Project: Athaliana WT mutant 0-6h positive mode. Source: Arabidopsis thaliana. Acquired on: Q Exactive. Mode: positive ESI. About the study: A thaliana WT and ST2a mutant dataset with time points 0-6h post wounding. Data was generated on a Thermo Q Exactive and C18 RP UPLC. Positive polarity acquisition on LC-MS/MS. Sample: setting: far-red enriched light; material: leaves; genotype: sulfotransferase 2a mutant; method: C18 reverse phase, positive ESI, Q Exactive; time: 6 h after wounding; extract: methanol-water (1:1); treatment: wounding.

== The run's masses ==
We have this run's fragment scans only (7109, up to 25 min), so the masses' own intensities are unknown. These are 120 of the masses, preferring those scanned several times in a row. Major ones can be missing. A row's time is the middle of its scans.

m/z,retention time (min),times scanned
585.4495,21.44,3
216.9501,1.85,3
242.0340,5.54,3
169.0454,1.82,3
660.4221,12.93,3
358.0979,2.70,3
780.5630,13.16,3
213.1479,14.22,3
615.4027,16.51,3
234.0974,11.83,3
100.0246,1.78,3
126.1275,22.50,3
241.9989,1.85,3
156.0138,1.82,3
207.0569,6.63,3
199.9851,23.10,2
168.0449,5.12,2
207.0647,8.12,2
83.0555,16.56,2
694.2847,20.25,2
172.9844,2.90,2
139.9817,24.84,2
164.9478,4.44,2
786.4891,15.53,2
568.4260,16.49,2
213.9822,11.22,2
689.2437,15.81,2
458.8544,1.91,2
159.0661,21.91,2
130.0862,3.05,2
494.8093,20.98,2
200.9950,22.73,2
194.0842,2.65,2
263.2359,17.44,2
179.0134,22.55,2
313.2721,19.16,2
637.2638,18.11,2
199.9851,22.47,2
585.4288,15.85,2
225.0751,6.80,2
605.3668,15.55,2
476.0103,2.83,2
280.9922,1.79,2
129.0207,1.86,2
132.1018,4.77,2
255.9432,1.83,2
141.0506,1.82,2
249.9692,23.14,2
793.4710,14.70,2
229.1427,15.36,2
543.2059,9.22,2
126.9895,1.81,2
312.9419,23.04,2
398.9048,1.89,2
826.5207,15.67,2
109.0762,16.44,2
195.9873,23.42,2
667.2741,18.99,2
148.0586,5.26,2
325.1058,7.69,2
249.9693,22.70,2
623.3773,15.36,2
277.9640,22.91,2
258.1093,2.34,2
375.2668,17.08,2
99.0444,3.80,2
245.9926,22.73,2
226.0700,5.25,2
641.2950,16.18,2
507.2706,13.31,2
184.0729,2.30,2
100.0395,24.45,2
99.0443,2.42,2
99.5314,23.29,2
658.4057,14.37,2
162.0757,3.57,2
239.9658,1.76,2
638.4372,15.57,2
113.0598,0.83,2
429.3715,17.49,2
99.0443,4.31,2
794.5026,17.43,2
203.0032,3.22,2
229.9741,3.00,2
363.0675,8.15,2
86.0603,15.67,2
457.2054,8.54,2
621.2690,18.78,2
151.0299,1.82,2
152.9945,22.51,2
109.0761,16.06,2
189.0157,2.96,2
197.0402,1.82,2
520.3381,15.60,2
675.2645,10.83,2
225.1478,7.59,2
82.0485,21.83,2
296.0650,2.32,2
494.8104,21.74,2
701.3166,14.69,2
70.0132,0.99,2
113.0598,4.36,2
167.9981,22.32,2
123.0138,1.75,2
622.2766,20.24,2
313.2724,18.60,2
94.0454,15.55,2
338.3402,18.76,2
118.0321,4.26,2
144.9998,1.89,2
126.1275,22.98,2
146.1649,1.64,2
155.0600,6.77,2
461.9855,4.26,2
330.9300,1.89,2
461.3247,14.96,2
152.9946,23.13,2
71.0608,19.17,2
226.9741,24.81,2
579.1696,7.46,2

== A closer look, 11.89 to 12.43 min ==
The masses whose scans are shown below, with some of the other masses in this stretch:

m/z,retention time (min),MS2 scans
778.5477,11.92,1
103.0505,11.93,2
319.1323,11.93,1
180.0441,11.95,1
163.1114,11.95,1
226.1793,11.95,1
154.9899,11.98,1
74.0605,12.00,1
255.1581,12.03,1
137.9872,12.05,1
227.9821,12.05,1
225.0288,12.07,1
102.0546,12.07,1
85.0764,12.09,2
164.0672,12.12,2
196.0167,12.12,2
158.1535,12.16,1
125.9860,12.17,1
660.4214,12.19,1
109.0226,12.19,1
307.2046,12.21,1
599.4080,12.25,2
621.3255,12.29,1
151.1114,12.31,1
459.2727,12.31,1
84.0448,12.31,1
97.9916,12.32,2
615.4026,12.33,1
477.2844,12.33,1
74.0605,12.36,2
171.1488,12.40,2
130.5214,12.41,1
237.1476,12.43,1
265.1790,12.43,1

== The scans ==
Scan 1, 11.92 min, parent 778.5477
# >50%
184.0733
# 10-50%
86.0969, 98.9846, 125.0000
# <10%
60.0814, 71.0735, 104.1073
By mass alone: 86.0969 C5H12N+, 60.0814 C3H10N+.

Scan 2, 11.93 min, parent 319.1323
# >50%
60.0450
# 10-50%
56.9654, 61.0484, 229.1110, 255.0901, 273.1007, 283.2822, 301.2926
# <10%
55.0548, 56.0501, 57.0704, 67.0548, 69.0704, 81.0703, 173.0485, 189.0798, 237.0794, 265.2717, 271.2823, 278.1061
Probably not a sample metabolite as such: calcium adduct ion, CaC15H23N2O3+. A better scan would help confirm this.

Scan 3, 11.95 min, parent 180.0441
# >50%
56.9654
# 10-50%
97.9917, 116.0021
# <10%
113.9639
Probably not a sample metabolite as such: calcium adduct ion, CaC6H10N3O+.

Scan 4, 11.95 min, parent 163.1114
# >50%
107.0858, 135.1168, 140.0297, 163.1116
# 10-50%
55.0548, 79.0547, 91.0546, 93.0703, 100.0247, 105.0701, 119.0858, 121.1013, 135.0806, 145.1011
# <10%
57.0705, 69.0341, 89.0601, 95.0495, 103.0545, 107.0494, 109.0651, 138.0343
Ion formula C11H15O+; adduct and structure open.
Peaks:
  m/z 55.0548 C4H7+ (loss of C7H8O)
  m/z 57.0705 C4H9+ (loss of C7H6O)
  m/z 69.0341 C4H5O+ (loss of C7H10)
  m/z 79.0547 C6H7+ (loss of C5H8O)
  m/z 91.0546 C7H7+ (loss of C4H8O)
  m/z 93.0703 C7H9+ (loss of C4H6O)
  m/z 95.0495 C6H7O+ (loss of C5H8)
  m/z 103.0545 C8H7+ (loss of C3H8O)
  m/z 105.0701 C8H9+ (loss of C3H6O)
  m/z 107.0494 C7H7O+ (loss of C4H8)
  m/z 107.0858 C8H11+ (loss of C3H4O)
  m/z 109.0651 C7H9O+ (loss of C4H6)
  m/z 119.0858 C9H11+ (loss of C2H4O)
  m/z 121.1013 C9H13+ (loss of C2H2O)
  m/z 135.0806 C9H11O+ (loss of C2H4)
  m/z 135.1168 C10H15+ (loss of CO)
  m/z 145.1011 C11H13+ (loss of H2O)
  m/z 163.1116 C11H15O+ (precursor)

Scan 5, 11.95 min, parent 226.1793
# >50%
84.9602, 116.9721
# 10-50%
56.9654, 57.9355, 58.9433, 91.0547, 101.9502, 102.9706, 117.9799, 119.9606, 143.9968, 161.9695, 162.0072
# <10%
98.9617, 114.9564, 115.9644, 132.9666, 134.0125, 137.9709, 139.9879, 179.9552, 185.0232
Tentative composition C13H24NO2+. This spectrum alone may not be enough to confirm it. Some main peaks are unassigned, so the spectrum may be mixed.

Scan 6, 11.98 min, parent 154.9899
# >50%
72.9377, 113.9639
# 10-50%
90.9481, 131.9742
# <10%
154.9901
Reads as inorganic or metal-containing ion.

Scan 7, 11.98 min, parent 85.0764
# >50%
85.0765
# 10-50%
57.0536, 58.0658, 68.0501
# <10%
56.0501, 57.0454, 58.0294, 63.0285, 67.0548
C4H9N2+; most likely C4H8N2 as [M+H]+. No structure assigned.
Peaks:
  m/z 56.0501 C3H6N+ (loss of CH3N)
  m/z 57.0454 C2H5N2+ (loss of C2H4)
  m/z 58.0658 C3H8N+ (loss of HCN)
  m/z 68.0501 C4H6N+ (loss of NH3)
  m/z 85.0765 C4H9N2+ (precursor)

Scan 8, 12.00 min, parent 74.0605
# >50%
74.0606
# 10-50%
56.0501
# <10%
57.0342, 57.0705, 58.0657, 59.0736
Tentative composition C3H8NO+.
Peaks:
  m/z 56.0501 C3H6N+ (loss of H2O)
  m/z 57.0342 C3H5O+ (loss of NH3)
  m/z 74.0606 C3H8NO+ (precursor)
Possible structures for C3H7NO [M+H]+ (probability):
  2-aminoprop-2-en-1-ol, C=C(N)CO: 0.15
  N-Methylacetamide, CNC(C)=O: 0.11
  Propanamide, CCC(N)=O: 0.09
  3-aminoprop-2-en-1-ol, NC=CCO: 0.08
  Aminoacetone, CC(=O)CN: 0.07
  other: 0.50

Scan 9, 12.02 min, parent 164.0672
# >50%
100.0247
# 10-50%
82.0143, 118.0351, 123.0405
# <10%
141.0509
Probably not a sample metabolite as such: magnesium adduct ion, MgC6H10N3O+.

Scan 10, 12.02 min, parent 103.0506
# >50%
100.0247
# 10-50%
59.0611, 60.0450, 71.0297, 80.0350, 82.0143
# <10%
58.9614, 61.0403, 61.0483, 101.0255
Losses from the precursor: HNCO to 60.0450, CO2 to 59.0611. By mass alone: 60.0450 C2H6NO+, 59.0611 C2H7N2+.

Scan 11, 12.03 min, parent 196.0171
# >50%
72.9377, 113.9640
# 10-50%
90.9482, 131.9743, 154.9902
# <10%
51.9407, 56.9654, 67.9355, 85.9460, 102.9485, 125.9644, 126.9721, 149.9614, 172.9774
Reads as inorganic or metal-containing ion.

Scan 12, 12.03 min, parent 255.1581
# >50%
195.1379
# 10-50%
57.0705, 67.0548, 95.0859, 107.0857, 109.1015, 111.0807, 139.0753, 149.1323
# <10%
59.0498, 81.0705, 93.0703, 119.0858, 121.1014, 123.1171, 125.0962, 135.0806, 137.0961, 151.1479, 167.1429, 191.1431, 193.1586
Ion formula C14H23O4+; adduct and structure open.
Peaks:
  m/z 57.0705 C4H9+ (loss of C10H14O4)
  m/z 59.0498 C3H7O+ (loss of C11H16O3)
  m/z 67.0548 C5H7+ (loss of C9H16O4)
  m/z 81.0705 C6H9+ (loss of C8H14O4)
  m/z 93.0703 C7H9+ (loss of C7H14O4)
  m/z 95.0859 C7H11+ (loss of C7H12O4)
  m/z 107.0857 C8H11+ (loss of C6H12O4)
  m/z 109.1015 C8H13+ (loss of C6H10O4)
  m/z 111.0807 C7H11O+ (loss of C7H12O3)
  m/z 119.0858 C9H11+ (loss of C5H12O4)
  m/z 121.1014 C9H13+ (loss of C5H10O4)
  m/z 123.1171 C9H15+ (loss of C5H8O4)
  m/z 125.0962 C8H13O+ (loss of C6H10O3)
  m/z 135.0806 C9H11O+ (loss of C5H12O3)
  m/z 137.0961 C9H13O+ (loss of C5H10O3)
  m/z 139.0753 C8H11O2+ (loss of C6H12O2)
  m/z 149.1323 C11H17+ (loss of C3H6O4)
  m/z 151.1479 C11H19+ (loss of C3H4O4)
  m/z 167.1429 C11H19O+ (loss of C3H4O3)
  m/z 191.1431 C13H19O+ (loss of CH2O2 + H2O)
  m/z 193.1586 C13H21O+ (loss of CH2O3)
  m/z 195.1379 C12H19O2+ (loss of C2H4O2)

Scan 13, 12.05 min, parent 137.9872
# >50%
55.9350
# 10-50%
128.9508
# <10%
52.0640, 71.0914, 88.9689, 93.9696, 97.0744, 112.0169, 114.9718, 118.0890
Reads as inorganic or metal-containing ion.

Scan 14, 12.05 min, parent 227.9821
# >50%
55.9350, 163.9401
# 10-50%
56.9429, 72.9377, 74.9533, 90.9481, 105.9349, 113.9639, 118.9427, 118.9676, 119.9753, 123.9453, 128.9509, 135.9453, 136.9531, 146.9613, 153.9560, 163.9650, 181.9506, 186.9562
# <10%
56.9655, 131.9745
Reads as inorganic or metal-containing ion.

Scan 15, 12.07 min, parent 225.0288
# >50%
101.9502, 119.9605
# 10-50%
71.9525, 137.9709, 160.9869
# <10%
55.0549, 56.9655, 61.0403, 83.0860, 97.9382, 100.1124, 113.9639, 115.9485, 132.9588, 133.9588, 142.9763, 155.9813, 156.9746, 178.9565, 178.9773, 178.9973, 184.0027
Reads as inorganic or metal-containing ion.

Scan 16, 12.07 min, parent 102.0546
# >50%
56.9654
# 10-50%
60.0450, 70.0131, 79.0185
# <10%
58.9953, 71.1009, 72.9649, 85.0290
C4H8NO2+; most likely C4H7NO2 as [M+H]+. No structure assigned. Some main peaks are unassigned, so the spectrum may be mixed.

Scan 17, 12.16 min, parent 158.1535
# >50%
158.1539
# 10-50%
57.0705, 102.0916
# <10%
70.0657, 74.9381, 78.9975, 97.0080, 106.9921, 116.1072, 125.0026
C9H20NO+; most likely C9H19NO as [M+H]+. No structure assigned.
Peaks:
  m/z 57.0705 C4H9+ (loss of C5H11NO)
  m/z 102.0916 C5H12NO+ (loss of C4H8)
  m/z 158.1539 C9H20NO+ (precursor)

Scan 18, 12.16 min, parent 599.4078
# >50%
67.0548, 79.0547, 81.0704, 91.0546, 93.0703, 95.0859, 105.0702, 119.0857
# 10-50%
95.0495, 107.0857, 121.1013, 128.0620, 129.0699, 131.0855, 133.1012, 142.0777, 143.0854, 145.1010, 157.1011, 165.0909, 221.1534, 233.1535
Tentative composition C40H55O4+.
Peaks:
  m/z 67.0548 C5H7+
  m/z 79.0547 C6H7+
  m/z 81.0704 C6H9+
  m/z 91.0546 C7H7+
  m/z 93.0703 C7H9+
  m/z 95.0495 C6H7O+
  m/z 95.0859 C7H11+
  m/z 105.0702 C8H9+
  m/z 107.0857 C8H11+
  m/z 119.0857 C9H11+
  m/z 121.1013 C9H13+
  m/z 128.0620 C10H8+•
  m/z 129.0699 C10H9+
  m/z 131.0855 C10H11+
  m/z 133.1012 C10H13+
  m/z 142.0777 C11H10+•
  m/z 143.0854 C11H11+
  m/z 145.1010 C11H13+
  m/z 157.1011 C12H13+
  m/z 165.0909 C10H13O2+
  m/z 221.1534 C14H21O2+
  m/z 233.1535 C15H21O2+

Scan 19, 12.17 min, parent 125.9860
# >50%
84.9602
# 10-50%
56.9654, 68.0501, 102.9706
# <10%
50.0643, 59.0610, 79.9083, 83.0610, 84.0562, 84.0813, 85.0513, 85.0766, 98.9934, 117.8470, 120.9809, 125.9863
Unassigned.

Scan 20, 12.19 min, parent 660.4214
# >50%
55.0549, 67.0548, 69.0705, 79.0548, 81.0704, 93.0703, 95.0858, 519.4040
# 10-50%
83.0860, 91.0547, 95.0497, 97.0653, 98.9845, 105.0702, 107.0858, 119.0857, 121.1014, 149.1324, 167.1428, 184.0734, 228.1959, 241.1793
Tentative composition C34H63NO9P+.
Peaks:
  m/z 55.0549 C4H7+
  m/z 67.0548 C5H7+
  m/z 69.0705 C5H9+
  m/z 79.0548 C6H7+
  m/z 81.0704 C6H9+
  m/z 83.0860 C6H11+
  m/z 91.0547 C7H7+
  m/z 93.0703 C7H9+
  m/z 95.0497 C6H7O+
  m/z 95.0858 C7H11+
  m/z 97.0653 C6H9O+
  m/z 98.9845 H4O4P+
  m/z 105.0702 C8H9+
  m/z 107.0858 C8H11+
  m/z 119.0857 C9H11+
  m/z 121.1014 C9H13+
  m/z 149.1324 C11H17+
  m/z 167.1428 C11H19O+
  m/z 184.0734 C5H15NO4P+
  m/z 228.1959 C13H26NO2+
  m/z 519.4040 C32H55O5+ (loss of C2H8NO4P)

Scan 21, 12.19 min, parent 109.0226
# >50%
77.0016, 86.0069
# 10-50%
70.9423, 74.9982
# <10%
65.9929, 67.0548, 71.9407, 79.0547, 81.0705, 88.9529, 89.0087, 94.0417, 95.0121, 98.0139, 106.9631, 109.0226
Not annotated.

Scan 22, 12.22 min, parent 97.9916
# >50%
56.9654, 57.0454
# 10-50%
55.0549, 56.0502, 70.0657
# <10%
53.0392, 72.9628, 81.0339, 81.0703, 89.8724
No confident match or formula.

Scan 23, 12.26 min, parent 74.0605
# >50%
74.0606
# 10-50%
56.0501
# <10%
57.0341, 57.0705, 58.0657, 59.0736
Tentative composition C3H8NO+.
Peaks:
  m/z 56.0501 C3H6N+ (loss of H2O)
  m/z 57.0341 C3H5O+ (loss of NH3)
  m/z 74.0606 C3H8NO+ (precursor)
Possible structures for C3H7NO [M+H]+ (probability):
  2-aminoprop-2-en-1-ol, C=C(N)CO: 0.15
  N-Methylacetamide, CNC(C)=O: 0.11
  Propanamide, CCC(N)=O: 0.09
  3-aminoprop-2-en-1-ol, NC=CCO: 0.08
  Aminoacetone, CC(=O)CN: 0.07
  other: 0.50

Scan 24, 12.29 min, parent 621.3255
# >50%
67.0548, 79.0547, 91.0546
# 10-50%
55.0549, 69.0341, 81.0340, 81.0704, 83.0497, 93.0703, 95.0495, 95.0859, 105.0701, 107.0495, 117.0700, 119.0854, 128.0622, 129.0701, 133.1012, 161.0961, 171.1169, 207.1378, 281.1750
Tentative composition C33H49O11+.
Peaks:
  m/z 55.0549 C4H7+
  m/z 67.0548 C5H7+
  m/z 69.0341 C4H5O+
  m/z 79.0547 C6H7+
  m/z 81.0340 C5H5O+
  m/z 81.0704 C6H9+
  m/z 83.0497 C5H7O+
  m/z 91.0546 C7H7+
  m/z 93.0703 C7H9+
  m/z 95.0495 C6H7O+
  m/z 95.0859 C7H11+
  m/z 105.0701 C8H9+
  m/z 107.0495 C7H7O+
  m/z 117.0700 C9H9+
  m/z 119.0854 C9H11+
  m/z 128.0622 C10H8+•
  m/z 129.0701 C10H9+
  m/z 133.1012 C10H13+
  m/z 161.0961 C11H13O+
  m/z 171.1169 C13H15+
  m/z 207.1378 C13H19O2+
  m/z 281.1750 C16H25O4+

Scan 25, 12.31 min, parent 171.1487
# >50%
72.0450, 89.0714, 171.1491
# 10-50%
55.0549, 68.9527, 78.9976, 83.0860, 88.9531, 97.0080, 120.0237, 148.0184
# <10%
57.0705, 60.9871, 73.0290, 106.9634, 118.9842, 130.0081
[M+H]+ of C9H18N2O; best candidate, uncertain: 3-Cyclohexyl-1,1-dimethylurea, CN(C)C(=O)NC1CCCCC1.
Peaks:
  m/z 55.0549 C4H7+ (loss of C5H12N2O)
  m/z 57.0705 C4H9+ (loss of C5H10N2O)
  m/z 72.0450 C3H6NO+ (loss of C6H13N)
  m/z 83.0860 C6H11+ (loss of C3H8N2O)
  m/z 89.0714 C3H9N2O+ (loss of C6H10)
  m/z 171.1491 C9H19N2O+ (precursor)
Possible structures for C9H18N2O [M+H]+ (probability):
  3-Cyclohexyl-1,1-dimethylurea, CN(C)C(=O)NC1CCCCC1: 0.51
  other: 0.49

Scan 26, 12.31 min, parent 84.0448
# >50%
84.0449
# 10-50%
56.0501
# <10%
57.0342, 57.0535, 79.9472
Ion formula C4H6NO+; adduct and structure open.
Peaks:
  m/z 56.0501 C3H6N+ (loss of CO)
  m/z 84.0449 C4H6NO+ (precursor)

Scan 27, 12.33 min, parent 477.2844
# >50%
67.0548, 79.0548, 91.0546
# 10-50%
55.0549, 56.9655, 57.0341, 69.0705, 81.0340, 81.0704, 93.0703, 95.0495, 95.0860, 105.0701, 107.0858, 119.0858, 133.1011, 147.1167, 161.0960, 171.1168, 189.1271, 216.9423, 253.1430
Ion formula C27H41O7+; adduct and structure open.
Peaks:
  m/z 55.0549 C4H7+
  m/z 57.0341 C3H5O+
  m/z 67.0548 C5H7+
  m/z 69.0705 C5H9+
  m/z 79.0548 C6H7+
  m/z 81.0340 C5H5O+
  m/z 81.0704 C6H9+
  m/z 91.0546 C7H7+
  m/z 93.0703 C7H9+
  m/z 95.0495 C6H7O+
  m/z 95.0860 C7H11+
  m/z 105.0701 C8H9+
  m/z 107.0858 C8H11+
  m/z 119.0858 C9H11+
  m/z 133.1011 C10H13+
  m/z 147.1167 C11H15+
  m/z 161.0960 C11H13O+
  m/z 171.1168 C13H15+
  m/z 189.1271 C13H17O+

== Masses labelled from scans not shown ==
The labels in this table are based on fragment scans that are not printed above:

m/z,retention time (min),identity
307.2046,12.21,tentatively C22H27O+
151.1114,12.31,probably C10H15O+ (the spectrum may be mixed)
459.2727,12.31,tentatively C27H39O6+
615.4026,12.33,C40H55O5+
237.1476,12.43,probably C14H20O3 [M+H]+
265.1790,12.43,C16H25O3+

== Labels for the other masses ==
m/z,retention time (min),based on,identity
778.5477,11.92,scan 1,unlabelled
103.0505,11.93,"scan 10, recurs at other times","unlabelled (perhaps background, or a peak's tail)"
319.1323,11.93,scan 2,probably a calcium adduct ion
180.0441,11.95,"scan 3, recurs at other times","probably a calcium adduct ion (perhaps background, or a peak's tail)"
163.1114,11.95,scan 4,C11H15O+
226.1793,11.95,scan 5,tentatively C13H24NO2+ (the spectrum may be mixed)
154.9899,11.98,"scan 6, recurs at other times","probably an inorganic or metal-containing ion (perhaps background, or a peak's tail)"
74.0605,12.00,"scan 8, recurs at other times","tentatively C3H8NO+ (perhaps background, or a peak's tail)"
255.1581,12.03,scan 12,C14H23O4+
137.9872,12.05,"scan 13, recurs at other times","probably an inorganic or metal-containing ion (perhaps background, or a peak's tail)"
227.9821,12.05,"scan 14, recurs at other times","probably an inorganic or metal-containing ion (perhaps background, or a peak's tail)"
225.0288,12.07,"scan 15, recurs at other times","probably an inorganic or metal-containing ion (perhaps background, or a peak's tail)"
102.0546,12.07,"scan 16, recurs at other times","probably C4H7NO2 [M+H]+ (the spectrum may be mixed) (perhaps background, or a peak's tail)"
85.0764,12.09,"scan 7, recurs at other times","probably C4H8N2 [M+H]+ (perhaps background, or a peak's tail)"
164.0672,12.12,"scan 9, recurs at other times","probably a magnesium adduct ion (perhaps background, or a peak's tail)"
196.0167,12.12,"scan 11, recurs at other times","probably an inorganic or metal-containing ion (perhaps background, or a peak's tail)"
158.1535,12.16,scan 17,probably C9H19NO [M+H]+
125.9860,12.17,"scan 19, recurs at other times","unlabelled (perhaps background, or a peak's tail)"
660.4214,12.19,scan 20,tentatively C34H63NO9P+
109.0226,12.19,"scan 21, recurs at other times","unlabelled (perhaps background, or a peak's tail)"
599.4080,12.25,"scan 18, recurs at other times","tentatively C40H55O4+ (perhaps background, or a peak's tail)"
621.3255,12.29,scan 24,tentatively C33H49O11+
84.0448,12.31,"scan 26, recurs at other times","C4H6NO+ (perhaps background, or a peak's tail)"
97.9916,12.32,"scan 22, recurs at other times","unlabelled (perhaps background, or a peak's tail)"
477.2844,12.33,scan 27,C27H41O7+
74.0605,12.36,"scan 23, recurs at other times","tentatively C3H8NO+ (perhaps background, or a peak's tail)"
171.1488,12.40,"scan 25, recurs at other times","tentatively 3-Cyclohexyl-1,1-dimethylurea, C9H18N2O [M+H]+ (perhaps background, or a peak's tail)"
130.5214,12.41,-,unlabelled